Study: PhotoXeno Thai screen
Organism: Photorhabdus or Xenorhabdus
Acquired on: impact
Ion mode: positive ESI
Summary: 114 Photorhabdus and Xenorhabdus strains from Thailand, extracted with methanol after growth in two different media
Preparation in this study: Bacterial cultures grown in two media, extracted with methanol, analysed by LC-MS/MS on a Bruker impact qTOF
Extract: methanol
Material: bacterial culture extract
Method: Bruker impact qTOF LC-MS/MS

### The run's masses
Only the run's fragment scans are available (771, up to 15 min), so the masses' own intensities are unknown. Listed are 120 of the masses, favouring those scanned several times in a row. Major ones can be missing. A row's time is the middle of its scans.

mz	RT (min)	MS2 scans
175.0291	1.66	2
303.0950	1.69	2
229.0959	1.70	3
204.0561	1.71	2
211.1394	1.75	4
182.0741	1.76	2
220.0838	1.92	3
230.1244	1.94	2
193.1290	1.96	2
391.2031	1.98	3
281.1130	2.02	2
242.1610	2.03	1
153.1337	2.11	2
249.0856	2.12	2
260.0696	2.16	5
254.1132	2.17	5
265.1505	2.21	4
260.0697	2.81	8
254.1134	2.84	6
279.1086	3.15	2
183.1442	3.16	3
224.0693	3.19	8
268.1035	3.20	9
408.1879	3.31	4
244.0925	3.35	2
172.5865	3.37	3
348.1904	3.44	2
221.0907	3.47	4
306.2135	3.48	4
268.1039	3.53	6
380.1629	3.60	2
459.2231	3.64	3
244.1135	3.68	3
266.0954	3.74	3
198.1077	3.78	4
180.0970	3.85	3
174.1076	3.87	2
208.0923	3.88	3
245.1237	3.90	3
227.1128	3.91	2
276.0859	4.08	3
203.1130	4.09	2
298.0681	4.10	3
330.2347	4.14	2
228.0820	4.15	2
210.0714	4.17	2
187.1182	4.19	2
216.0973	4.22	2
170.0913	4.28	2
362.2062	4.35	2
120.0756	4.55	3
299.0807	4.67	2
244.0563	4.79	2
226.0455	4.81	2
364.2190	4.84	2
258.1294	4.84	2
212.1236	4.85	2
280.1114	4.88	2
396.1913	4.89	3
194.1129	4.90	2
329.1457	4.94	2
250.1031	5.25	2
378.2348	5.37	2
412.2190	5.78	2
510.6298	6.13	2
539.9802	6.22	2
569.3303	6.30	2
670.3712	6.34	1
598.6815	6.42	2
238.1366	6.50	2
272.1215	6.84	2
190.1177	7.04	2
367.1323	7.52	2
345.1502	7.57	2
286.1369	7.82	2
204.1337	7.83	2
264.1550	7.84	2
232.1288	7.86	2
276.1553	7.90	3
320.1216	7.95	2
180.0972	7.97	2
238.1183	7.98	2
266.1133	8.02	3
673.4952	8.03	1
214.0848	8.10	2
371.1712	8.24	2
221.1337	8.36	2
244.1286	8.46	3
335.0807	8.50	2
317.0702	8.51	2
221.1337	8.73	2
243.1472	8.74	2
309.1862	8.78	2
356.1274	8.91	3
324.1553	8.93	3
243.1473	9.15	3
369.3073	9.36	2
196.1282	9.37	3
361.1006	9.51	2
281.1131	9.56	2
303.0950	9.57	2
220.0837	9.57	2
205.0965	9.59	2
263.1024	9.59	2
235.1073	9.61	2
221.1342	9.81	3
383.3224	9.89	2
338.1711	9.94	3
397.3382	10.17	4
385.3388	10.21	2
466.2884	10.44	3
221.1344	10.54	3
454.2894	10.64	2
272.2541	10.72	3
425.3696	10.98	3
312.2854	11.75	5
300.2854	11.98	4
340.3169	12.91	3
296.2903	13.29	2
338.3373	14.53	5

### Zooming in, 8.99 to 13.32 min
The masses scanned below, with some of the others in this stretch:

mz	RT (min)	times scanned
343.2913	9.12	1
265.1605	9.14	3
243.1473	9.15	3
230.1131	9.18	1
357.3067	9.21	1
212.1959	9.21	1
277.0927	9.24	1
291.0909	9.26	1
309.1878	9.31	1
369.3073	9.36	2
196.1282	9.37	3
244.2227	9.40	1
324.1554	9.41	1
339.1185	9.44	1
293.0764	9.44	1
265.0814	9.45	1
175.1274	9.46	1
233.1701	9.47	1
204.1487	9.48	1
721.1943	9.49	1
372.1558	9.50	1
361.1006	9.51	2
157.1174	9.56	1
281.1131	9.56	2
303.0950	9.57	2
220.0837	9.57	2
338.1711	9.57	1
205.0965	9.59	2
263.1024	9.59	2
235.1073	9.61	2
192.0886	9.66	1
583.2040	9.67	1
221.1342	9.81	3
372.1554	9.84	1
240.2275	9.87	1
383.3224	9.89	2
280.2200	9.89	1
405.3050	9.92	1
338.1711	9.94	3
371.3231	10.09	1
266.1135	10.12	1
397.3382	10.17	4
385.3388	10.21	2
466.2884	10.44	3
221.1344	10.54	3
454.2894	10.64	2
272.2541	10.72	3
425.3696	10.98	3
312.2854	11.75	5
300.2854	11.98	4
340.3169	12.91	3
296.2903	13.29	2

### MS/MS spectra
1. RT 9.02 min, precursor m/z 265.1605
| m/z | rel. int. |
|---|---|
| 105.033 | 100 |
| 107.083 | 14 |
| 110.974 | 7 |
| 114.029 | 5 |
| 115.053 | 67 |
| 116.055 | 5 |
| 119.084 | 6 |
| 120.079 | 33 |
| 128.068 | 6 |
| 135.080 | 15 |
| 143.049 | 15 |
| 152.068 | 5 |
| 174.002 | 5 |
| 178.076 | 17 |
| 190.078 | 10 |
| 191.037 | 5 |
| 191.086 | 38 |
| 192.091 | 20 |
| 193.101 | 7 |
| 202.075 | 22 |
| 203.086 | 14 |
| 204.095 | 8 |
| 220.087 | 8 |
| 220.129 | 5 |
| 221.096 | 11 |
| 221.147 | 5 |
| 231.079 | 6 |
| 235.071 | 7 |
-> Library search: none. Candidate ion formulas, none certain: C16H25OS+, score 0.36.

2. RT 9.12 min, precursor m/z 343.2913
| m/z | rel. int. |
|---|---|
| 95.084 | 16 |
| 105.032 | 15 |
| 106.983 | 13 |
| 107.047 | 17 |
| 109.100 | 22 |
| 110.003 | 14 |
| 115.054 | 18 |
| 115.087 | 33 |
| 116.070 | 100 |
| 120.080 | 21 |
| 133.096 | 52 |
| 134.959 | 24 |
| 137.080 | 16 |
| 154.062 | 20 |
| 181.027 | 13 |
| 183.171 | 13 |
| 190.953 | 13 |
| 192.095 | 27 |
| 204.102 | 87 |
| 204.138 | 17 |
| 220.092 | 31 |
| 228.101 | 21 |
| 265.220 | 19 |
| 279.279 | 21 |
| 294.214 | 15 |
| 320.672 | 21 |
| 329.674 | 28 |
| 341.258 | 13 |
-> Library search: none. No confident formula. Fragments with one fitting formula: 116.070 C5H10NO2+, 115.087 C5H11N2O+.

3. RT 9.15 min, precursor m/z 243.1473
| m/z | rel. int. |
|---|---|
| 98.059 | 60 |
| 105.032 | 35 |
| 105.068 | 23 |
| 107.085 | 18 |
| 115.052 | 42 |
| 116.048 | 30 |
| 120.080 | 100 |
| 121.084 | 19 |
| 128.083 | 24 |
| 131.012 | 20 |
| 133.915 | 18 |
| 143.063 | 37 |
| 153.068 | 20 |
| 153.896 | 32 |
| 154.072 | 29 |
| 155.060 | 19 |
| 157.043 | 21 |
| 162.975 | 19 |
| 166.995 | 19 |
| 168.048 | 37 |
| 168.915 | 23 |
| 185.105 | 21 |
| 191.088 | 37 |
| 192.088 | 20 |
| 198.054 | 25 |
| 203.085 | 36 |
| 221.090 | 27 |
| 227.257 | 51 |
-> The ion is C15H19N2O+. This scan alone may not settle the call. Some main peaks are unassigned, so the spectrum may be mixed.

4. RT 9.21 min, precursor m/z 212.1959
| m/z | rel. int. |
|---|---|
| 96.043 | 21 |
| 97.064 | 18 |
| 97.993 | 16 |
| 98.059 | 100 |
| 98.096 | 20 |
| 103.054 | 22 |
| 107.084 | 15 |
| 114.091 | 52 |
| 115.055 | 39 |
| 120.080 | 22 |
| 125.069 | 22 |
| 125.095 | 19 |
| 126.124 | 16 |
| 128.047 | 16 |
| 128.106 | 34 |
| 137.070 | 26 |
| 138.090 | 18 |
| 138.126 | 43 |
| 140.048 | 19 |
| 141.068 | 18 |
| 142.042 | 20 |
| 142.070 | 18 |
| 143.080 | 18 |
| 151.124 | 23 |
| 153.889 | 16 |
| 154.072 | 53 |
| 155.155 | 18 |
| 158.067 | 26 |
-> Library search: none. No confident formula.

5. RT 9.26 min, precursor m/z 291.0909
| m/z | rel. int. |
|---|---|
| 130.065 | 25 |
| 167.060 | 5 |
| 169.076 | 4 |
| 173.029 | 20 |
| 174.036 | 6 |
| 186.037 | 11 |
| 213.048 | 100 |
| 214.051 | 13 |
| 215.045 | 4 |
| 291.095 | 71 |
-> C18H15N2S+; most likely C18H14N2S as [M+H]+. No structure assigned. Class: Indoles and derivatives.
Assigned peaks:
- 291.095: C18H15N2S+ precursor
- 213.048: C12H9N2S+ loss of C6H6
- 186.037: C11H8NS+
- 174.036: C10H8NS+
- 169.076: C11H9N2+
- 167.060: C11H7N2+
- 130.065: C9H8N+
Structure candidates for C18H14N2S [M+H]+, most likely first:
- 2-benzyl-4-(1H-indol-3-yl)-1,3-thiazole, c1ccc(Cc2nc(-c3c[nH]c4ccccc34)cs2)cc1 44%
- other 56%

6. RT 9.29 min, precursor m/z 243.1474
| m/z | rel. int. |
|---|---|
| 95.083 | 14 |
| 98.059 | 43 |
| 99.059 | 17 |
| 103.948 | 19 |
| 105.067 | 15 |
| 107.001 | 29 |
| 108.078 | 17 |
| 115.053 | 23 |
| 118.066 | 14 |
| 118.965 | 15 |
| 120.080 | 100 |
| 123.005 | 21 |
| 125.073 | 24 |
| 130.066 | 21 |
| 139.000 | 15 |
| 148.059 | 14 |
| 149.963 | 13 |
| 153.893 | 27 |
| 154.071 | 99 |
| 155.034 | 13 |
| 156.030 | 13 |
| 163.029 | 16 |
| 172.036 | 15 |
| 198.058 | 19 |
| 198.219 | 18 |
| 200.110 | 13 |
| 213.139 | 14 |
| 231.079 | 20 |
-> The ion is C15H19N2O+. This scan alone may not settle the call. Some main peaks are unassigned, so the spectrum may be mixed.

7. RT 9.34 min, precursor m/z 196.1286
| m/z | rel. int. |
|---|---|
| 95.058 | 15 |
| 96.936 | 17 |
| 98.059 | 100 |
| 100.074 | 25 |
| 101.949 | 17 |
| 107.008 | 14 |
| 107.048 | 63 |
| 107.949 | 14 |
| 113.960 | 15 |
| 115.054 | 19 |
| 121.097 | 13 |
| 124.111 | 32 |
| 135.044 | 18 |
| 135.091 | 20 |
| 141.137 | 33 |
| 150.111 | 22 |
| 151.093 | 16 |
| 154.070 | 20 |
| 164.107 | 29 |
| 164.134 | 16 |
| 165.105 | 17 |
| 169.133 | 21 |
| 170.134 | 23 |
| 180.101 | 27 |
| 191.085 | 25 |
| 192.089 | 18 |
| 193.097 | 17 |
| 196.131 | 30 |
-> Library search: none. No confident formula. Neutral losses: C2H5NO2 to 121.097. Fragments with one fitting formula: 150.111 C6H16NO3+.

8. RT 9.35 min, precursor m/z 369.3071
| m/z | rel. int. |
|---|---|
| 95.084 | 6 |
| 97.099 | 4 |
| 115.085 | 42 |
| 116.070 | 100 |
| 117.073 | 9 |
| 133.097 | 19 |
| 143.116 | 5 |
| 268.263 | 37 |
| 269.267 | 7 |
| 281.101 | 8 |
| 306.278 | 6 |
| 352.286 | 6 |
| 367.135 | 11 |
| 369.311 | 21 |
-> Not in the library, but it fragments like FA 18:1 amide of ornithine offset by -28.0313 = -C2H4. Ion C21H41N2O3+, neutral C21H40N2O3. The formula is firmer than the structure.
Assigned peaks:
- 369.311: C21H41N2O3+ precursor
- 352.286: C21H38NO3+ loss of NH3
- 306.278: C20H36NO+ loss of CH5NO2
- 133.097: C5H13N2O2+
- 116.070: C5H10NO2+
- 115.085: C5H11N2O+
- 97.099: C7H13+
- 95.084: C7H11+

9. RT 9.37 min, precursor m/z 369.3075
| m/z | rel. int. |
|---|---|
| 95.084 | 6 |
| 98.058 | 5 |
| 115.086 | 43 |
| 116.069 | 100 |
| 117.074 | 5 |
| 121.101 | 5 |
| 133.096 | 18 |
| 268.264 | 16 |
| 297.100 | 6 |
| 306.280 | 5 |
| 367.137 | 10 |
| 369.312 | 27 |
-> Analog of FA 13:1 amide of ornithine; mass difference +42.0470, +C3H6. Formula C21H40N2O3, [M+H]+. Most simply C3H6 more (longer chain), position undetermined. Treat the relationship as a lead only.
Assigned peaks:
- 369.312: C21H41N2O3+ precursor
- 306.280: C20H36NO+ loss of CH5NO2
- 133.096: C5H13N2O2+
- 121.101: C9H13+
- 116.069: C5H10NO2+
- 115.086: C5H11N2O+
- 98.058: C5H8NO+
- 95.084: C7H11+

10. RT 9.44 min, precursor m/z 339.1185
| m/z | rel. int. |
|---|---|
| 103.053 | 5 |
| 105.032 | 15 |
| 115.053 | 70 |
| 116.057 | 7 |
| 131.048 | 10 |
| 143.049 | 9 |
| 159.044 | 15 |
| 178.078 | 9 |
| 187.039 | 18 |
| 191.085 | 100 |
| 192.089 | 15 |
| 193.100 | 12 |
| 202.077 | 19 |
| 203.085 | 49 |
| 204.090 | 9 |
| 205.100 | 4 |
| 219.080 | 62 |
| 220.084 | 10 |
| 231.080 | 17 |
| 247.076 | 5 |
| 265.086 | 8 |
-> C20H19O5+; most likely C20H18O5 as [M+H]+. No structure assigned.
Assigned peaks:
- 265.086: C17H13O3+ loss of C3H6O2
- 247.076: C17H11O2+ loss of C3H8O3
- 231.080: C17H11O+
- 219.080: C16H11O+
- 205.100: C16H13+
- 203.085: C16H11+
- 193.100: C15H13+
- 191.085: C15H11+
- 187.039: C11H7O3+
- 159.044: C10H7O2+
- 143.049: C10H7O+
- 131.048: C9H7O+
- 115.053: C9H7+
- 105.032: C7H5O+
- 103.053: C8H7+

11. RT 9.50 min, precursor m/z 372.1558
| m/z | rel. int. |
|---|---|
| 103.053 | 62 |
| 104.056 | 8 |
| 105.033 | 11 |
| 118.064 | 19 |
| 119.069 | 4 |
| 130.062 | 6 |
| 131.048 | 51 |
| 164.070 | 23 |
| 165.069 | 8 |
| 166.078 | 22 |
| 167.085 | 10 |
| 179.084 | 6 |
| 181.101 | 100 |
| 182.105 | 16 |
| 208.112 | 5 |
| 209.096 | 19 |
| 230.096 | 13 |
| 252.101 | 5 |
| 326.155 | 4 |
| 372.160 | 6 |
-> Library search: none. Candidate ion formulas, none certain: C16H26N3O5S+, score 0.09.

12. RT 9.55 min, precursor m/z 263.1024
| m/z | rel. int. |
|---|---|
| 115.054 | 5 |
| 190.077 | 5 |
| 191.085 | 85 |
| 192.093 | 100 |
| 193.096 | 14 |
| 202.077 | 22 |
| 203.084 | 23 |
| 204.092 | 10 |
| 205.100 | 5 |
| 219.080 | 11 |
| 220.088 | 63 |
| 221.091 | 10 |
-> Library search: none. Candidate ion formulas, none certain: C18H15O2+, score 0.18; C16H16NaO2+, score 0.09.

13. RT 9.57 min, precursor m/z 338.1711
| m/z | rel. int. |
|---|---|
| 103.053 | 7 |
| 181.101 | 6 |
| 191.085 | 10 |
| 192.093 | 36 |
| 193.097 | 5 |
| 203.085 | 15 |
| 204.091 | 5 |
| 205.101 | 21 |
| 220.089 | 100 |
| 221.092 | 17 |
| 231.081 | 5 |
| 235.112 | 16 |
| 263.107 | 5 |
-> Formula only (level 4): C21H23NO3, [M+H]+.
Assigned peaks:
- 263.107: C18H15O2+ loss of C3H9NO
- 235.112: C17H15O+
- 205.101: C16H13+
- 203.085: C16H11+
- 191.085: C15H11+
- 181.101: C14H13+
- 103.053: C8H7+

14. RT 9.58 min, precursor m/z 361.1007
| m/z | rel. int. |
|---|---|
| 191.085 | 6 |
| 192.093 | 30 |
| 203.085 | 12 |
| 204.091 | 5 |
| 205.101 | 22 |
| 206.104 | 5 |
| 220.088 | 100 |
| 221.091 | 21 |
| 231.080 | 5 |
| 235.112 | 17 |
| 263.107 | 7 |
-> Appears at about the same time as scan 10, and together they fit one molecule, C20H18O5, as [M+H]+ there and [M+Na]+ here. Without that clue: Probably not a sample metabolite as such: calcium adduct ion, CaC13H23NO8+.

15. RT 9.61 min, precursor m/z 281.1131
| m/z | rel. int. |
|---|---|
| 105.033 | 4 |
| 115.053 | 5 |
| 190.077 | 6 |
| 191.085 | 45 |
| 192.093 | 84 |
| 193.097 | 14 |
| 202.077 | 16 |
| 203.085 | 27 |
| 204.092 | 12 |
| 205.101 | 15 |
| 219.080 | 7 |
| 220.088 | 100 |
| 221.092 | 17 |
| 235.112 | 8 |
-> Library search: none. Candidate ion formulas, none certain: C16H18NaO3+, score 0.08.

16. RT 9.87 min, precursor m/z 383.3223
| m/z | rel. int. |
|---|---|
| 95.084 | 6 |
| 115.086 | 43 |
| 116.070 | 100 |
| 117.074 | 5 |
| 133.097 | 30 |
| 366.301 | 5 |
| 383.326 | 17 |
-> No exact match. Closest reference: FA 20:1 amide of ornithine ([M+H]+ 425.3738), shifted by -42.0470 (-C3H6). That gives C22H42N2O3 ([M+H]+). Reads as C3H6 fewer (shorter chain).
Assigned peaks:
- 383.326: C22H43N2O3+ precursor
- 366.301: C22H40NO3+ loss of NH3
- 133.097: C5H13N2O2+
- 116.070: C5H10NO2+
- 115.086: C5H11N2O+
- 95.084: C7H11+

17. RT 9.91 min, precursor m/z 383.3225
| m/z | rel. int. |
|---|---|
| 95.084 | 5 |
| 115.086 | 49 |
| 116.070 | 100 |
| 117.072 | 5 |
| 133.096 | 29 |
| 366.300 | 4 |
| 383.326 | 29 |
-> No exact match. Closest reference: FA 20:1 amide of ornithine ([M+H]+ 425.3738), shifted by -42.0470 (-C3H6). That gives C22H42N2O3 ([M+H]+). Most simply C3H6 fewer (shorter chain), position undetermined.
Assigned peaks:
- 383.326: C22H43N2O3+ precursor
- 366.300: C22H40NO3+ loss of NH3
- 133.096: C5H13N2O2+
- 116.070: C5H10NO2+
- 115.086: C5H11N2O+
- 95.084: C7H11+

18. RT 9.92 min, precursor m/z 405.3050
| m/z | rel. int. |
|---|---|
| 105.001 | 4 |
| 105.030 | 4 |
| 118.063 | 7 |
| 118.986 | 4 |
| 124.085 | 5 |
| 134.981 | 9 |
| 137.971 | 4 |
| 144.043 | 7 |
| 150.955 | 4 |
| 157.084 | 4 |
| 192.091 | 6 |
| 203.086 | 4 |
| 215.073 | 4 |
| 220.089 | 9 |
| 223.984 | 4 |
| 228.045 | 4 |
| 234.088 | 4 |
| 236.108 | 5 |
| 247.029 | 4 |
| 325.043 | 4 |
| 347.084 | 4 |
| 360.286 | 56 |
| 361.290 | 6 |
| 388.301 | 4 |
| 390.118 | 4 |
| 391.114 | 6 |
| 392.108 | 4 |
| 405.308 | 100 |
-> Comes out with scan 16, and together they fit one molecule, C22H42N2O3, as [M+H]+ there and [M+Na]+ here. That would make the ion C22H42N2NaO3+.
Assigned peaks:
- 405.308: C22H42N2NaO3+ precursor
- 360.286: C21H39NNaO2+ loss of CH3NO

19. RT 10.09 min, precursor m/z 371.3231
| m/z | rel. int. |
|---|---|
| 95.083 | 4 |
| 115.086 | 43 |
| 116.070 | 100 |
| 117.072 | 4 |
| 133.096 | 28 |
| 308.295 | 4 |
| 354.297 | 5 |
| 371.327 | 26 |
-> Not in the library, but it fragments like Ornithine-C17:0 (CCCCCCCCCCCCCCCCC(=O)NC(CCCN)C(=O)O) offset by -14.0157 = -CH2. So [M+H]+ of C21H42N2O3. Likely change: one CH2 fewer (demethylated form or lower homolog).
Assigned peaks:
- 371.327: C21H43N2O3+ precursor
- 354.297: C21H40NO3+ loss of NH3
- 308.295: C20H38NO+ loss of CH5NO2
- 133.096: C5H13N2O2+
- 116.070: C5H10NO2+
- 115.086: C5H11N2O+
- 95.083: C7H11+

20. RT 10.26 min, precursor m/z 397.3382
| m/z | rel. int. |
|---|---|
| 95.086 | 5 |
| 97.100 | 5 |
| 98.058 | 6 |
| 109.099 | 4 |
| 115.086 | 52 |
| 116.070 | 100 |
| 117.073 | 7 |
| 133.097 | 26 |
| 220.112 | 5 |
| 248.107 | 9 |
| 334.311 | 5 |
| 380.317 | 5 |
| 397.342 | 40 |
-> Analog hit: FA 22:1 amide of ornithine | [M+H]+ | delta -56.0626 | -C4H8. Likely C23H44N2O3, observed as [M+H]+. Probably C4H8 fewer (shorter chain); the site is not known.
Assigned peaks:
- 397.342: C23H45N2O3+ precursor
- 380.317: C23H42NO3+ loss of NH3
- 334.311: C22H40NO+ loss of CH5NO2
- 133.097: C5H13N2O2+
- 116.070: C5H10NO2+
- 115.086: C5H11N2O+
- 109.099: C8H13+
- 98.058: C5H8NO+
- 97.100: C7H13+
- 95.086: C7H11+

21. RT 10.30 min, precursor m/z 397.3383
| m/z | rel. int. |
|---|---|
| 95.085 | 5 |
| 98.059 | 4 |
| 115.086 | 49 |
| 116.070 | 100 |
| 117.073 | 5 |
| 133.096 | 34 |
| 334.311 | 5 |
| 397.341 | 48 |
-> Level 3: related to FA 19:2 amide of ornithine, with -C (-12.0000 Da). Formula C23H44N2O3, [M+H]+.
Assigned peaks:
- 397.341: C23H45N2O3+ precursor
- 334.311: C22H40NO+ loss of CH5NO2
- 133.096: C5H13N2O2+
- 116.070: C5H10NO2+
- 115.086: C5H11N2O+
- 98.059: C5H8NO+
- 95.085: C7H11+

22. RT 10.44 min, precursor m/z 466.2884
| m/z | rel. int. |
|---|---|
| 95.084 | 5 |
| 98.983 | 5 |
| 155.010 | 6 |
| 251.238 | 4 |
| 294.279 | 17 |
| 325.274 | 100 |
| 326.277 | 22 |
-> lysophosphatidylethanolamine; LPE 17:1; C22H44NO7P; [M+H]+.
Assigned peaks:
- 325.274: C20H37O3+
- 294.279: C19H36NO+
- 251.238: C17H31O+
- 155.010: C3H8O5P+
- 98.983: H4O4P+
- 95.084: C7H11+

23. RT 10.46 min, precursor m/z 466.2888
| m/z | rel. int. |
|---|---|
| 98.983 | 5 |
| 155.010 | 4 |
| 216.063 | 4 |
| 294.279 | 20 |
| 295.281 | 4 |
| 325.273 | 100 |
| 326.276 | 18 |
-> lysophosphatidylethanolamine; LPE 17:1; C22H44NO7P; [M+H]+. Double-bond position and branching are not determined.
Assigned peaks:
- 325.273: C20H37O3+
- 294.279: C19H36NO+
- 98.983: H4O4P+

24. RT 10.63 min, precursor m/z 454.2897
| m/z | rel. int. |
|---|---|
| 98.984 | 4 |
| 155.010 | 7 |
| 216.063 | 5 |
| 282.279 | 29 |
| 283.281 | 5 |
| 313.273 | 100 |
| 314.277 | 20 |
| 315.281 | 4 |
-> [M+H]+ of LPE 16:0, C21H44NO7P (rule-based lipid annotation).
Assigned peaks:
- 313.273: C19H37O3+
- 282.279: C18H36NO+
- 155.010: C3H8O5P+
- 98.984: H4O4P+

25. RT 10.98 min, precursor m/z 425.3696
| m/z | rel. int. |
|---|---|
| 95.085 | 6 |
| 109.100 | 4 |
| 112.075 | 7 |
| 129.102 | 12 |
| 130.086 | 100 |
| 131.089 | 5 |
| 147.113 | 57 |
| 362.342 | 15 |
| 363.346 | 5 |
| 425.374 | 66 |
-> C25H49N2O3+; most likely C25H48N2O3 as [M+H]+. No structure assigned. Class: Carboxylic acids and derivatives.
Assigned peaks:
- 425.374: C25H49N2O3+ precursor
- 362.342: C24H44NO+ loss of CH5NO2
- 147.113: C6H15N2O2+
- 130.086: C6H12NO2+
- 129.102: C6H13N2O+
- 112.075: C6H10NO+
- 109.100: C8H13+
- 95.085: C7H11+

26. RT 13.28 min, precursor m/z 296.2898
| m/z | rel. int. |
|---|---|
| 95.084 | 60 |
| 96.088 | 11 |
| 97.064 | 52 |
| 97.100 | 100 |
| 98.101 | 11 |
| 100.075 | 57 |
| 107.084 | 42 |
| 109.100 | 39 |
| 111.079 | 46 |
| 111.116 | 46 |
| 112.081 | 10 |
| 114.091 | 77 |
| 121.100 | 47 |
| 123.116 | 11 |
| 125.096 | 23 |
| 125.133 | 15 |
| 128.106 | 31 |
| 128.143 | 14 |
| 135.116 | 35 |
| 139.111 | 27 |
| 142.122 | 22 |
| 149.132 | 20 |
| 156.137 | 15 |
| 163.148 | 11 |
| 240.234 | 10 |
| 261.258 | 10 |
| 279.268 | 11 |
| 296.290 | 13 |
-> A weak lead: FA 19:1 amide, C19H37NO, [M+H]+.
Assigned peaks:
- 296.290: C19H38NO+ precursor
- 279.268: C19H35O+ loss of NH3
- 261.258: C19H33+ loss of H2O + NH3
- 156.137: C9H18NO+
- 149.132: C11H17+
- 142.122: C8H16NO+
- 139.111: C9H15O+
- 135.116: C10H15+
- 128.143: C8H18N+
- 128.106: C7H14NO+
- 125.133: C9H17+
- 125.096: C8H13O+
- 123.116: C9H15+
- 121.100: C9H13+
- 114.091: C6H12NO+
- 111.116: C8H15+
- 111.079: C7H11O+
- 109.100: C8H13+
- 107.084: C8H11+
- 100.075: C5H10NO+
- 97.100: C7H13+
- 97.064: C6H9O+
- 95.084: C7H11+

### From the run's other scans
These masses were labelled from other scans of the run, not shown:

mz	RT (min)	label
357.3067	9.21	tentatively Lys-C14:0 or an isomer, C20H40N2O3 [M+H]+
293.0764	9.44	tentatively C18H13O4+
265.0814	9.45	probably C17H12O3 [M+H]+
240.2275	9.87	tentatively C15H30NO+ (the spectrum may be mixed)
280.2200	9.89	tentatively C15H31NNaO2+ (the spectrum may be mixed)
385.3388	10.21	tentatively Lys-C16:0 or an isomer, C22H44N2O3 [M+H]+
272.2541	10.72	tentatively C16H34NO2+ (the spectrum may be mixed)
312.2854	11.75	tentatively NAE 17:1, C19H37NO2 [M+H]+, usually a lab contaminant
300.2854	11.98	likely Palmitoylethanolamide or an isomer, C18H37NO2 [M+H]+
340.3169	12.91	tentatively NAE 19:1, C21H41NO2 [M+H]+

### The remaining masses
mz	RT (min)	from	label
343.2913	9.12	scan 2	unknown
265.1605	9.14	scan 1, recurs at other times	unknown (perhaps background, or a peak's tail)
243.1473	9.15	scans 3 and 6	probably C15H19N2O+ (the spectrum may be mixed)
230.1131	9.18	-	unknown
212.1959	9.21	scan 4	unknown
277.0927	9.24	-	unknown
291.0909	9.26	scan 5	probably C18H14N2S [M+H]+
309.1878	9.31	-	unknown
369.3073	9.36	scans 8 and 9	probably C21H40N2O3 [M+H]+
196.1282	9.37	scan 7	unknown
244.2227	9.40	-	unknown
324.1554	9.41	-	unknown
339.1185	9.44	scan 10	probably C20H18O5 [M+H]+
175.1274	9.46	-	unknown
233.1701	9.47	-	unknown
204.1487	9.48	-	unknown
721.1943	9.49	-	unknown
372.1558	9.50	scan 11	unknown
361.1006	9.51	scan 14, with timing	probably [M+Na]+ of the molecule that gives 339.1185 (C20H18O5)
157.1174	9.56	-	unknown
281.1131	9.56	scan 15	unknown
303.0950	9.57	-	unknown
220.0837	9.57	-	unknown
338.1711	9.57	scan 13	probably C21H23NO3 [M+H]+
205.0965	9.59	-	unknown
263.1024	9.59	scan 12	unknown
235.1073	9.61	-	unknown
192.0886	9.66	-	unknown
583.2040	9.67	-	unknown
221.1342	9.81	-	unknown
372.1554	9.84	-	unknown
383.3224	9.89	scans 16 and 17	probably C22H42N2O3 [M+H]+
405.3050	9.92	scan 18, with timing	probably [M+Na]+ of the molecule that gives 383.3224 (C22H42N2O3)
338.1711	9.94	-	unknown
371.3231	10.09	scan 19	probably C21H42N2O3 [M+H]+
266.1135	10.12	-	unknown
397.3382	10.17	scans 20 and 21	probably C23H44N2O3 [M+H]+
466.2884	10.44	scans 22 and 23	LPE 17:1, C22H44NO7P [M+H]+
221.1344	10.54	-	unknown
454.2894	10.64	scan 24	LPE 16:0, C21H44NO7P [M+H]+
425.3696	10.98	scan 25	probably C25H48N2O3 [M+H]+
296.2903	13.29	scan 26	tentatively FA 19:1 amide, C19H37NO [M+H]+, usually a lab contaminant

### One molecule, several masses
- At 9.44 min, 2 masses probably come from one molecule, C20H18O5: 339.1185 [M+H]+ and 361.1006 [M+Na]+.
- At 9.89 min, 2 masses probably come from one molecule, C22H42N2O3: 383.3224 [M+H]+ and 405.3050 [M+Na]+.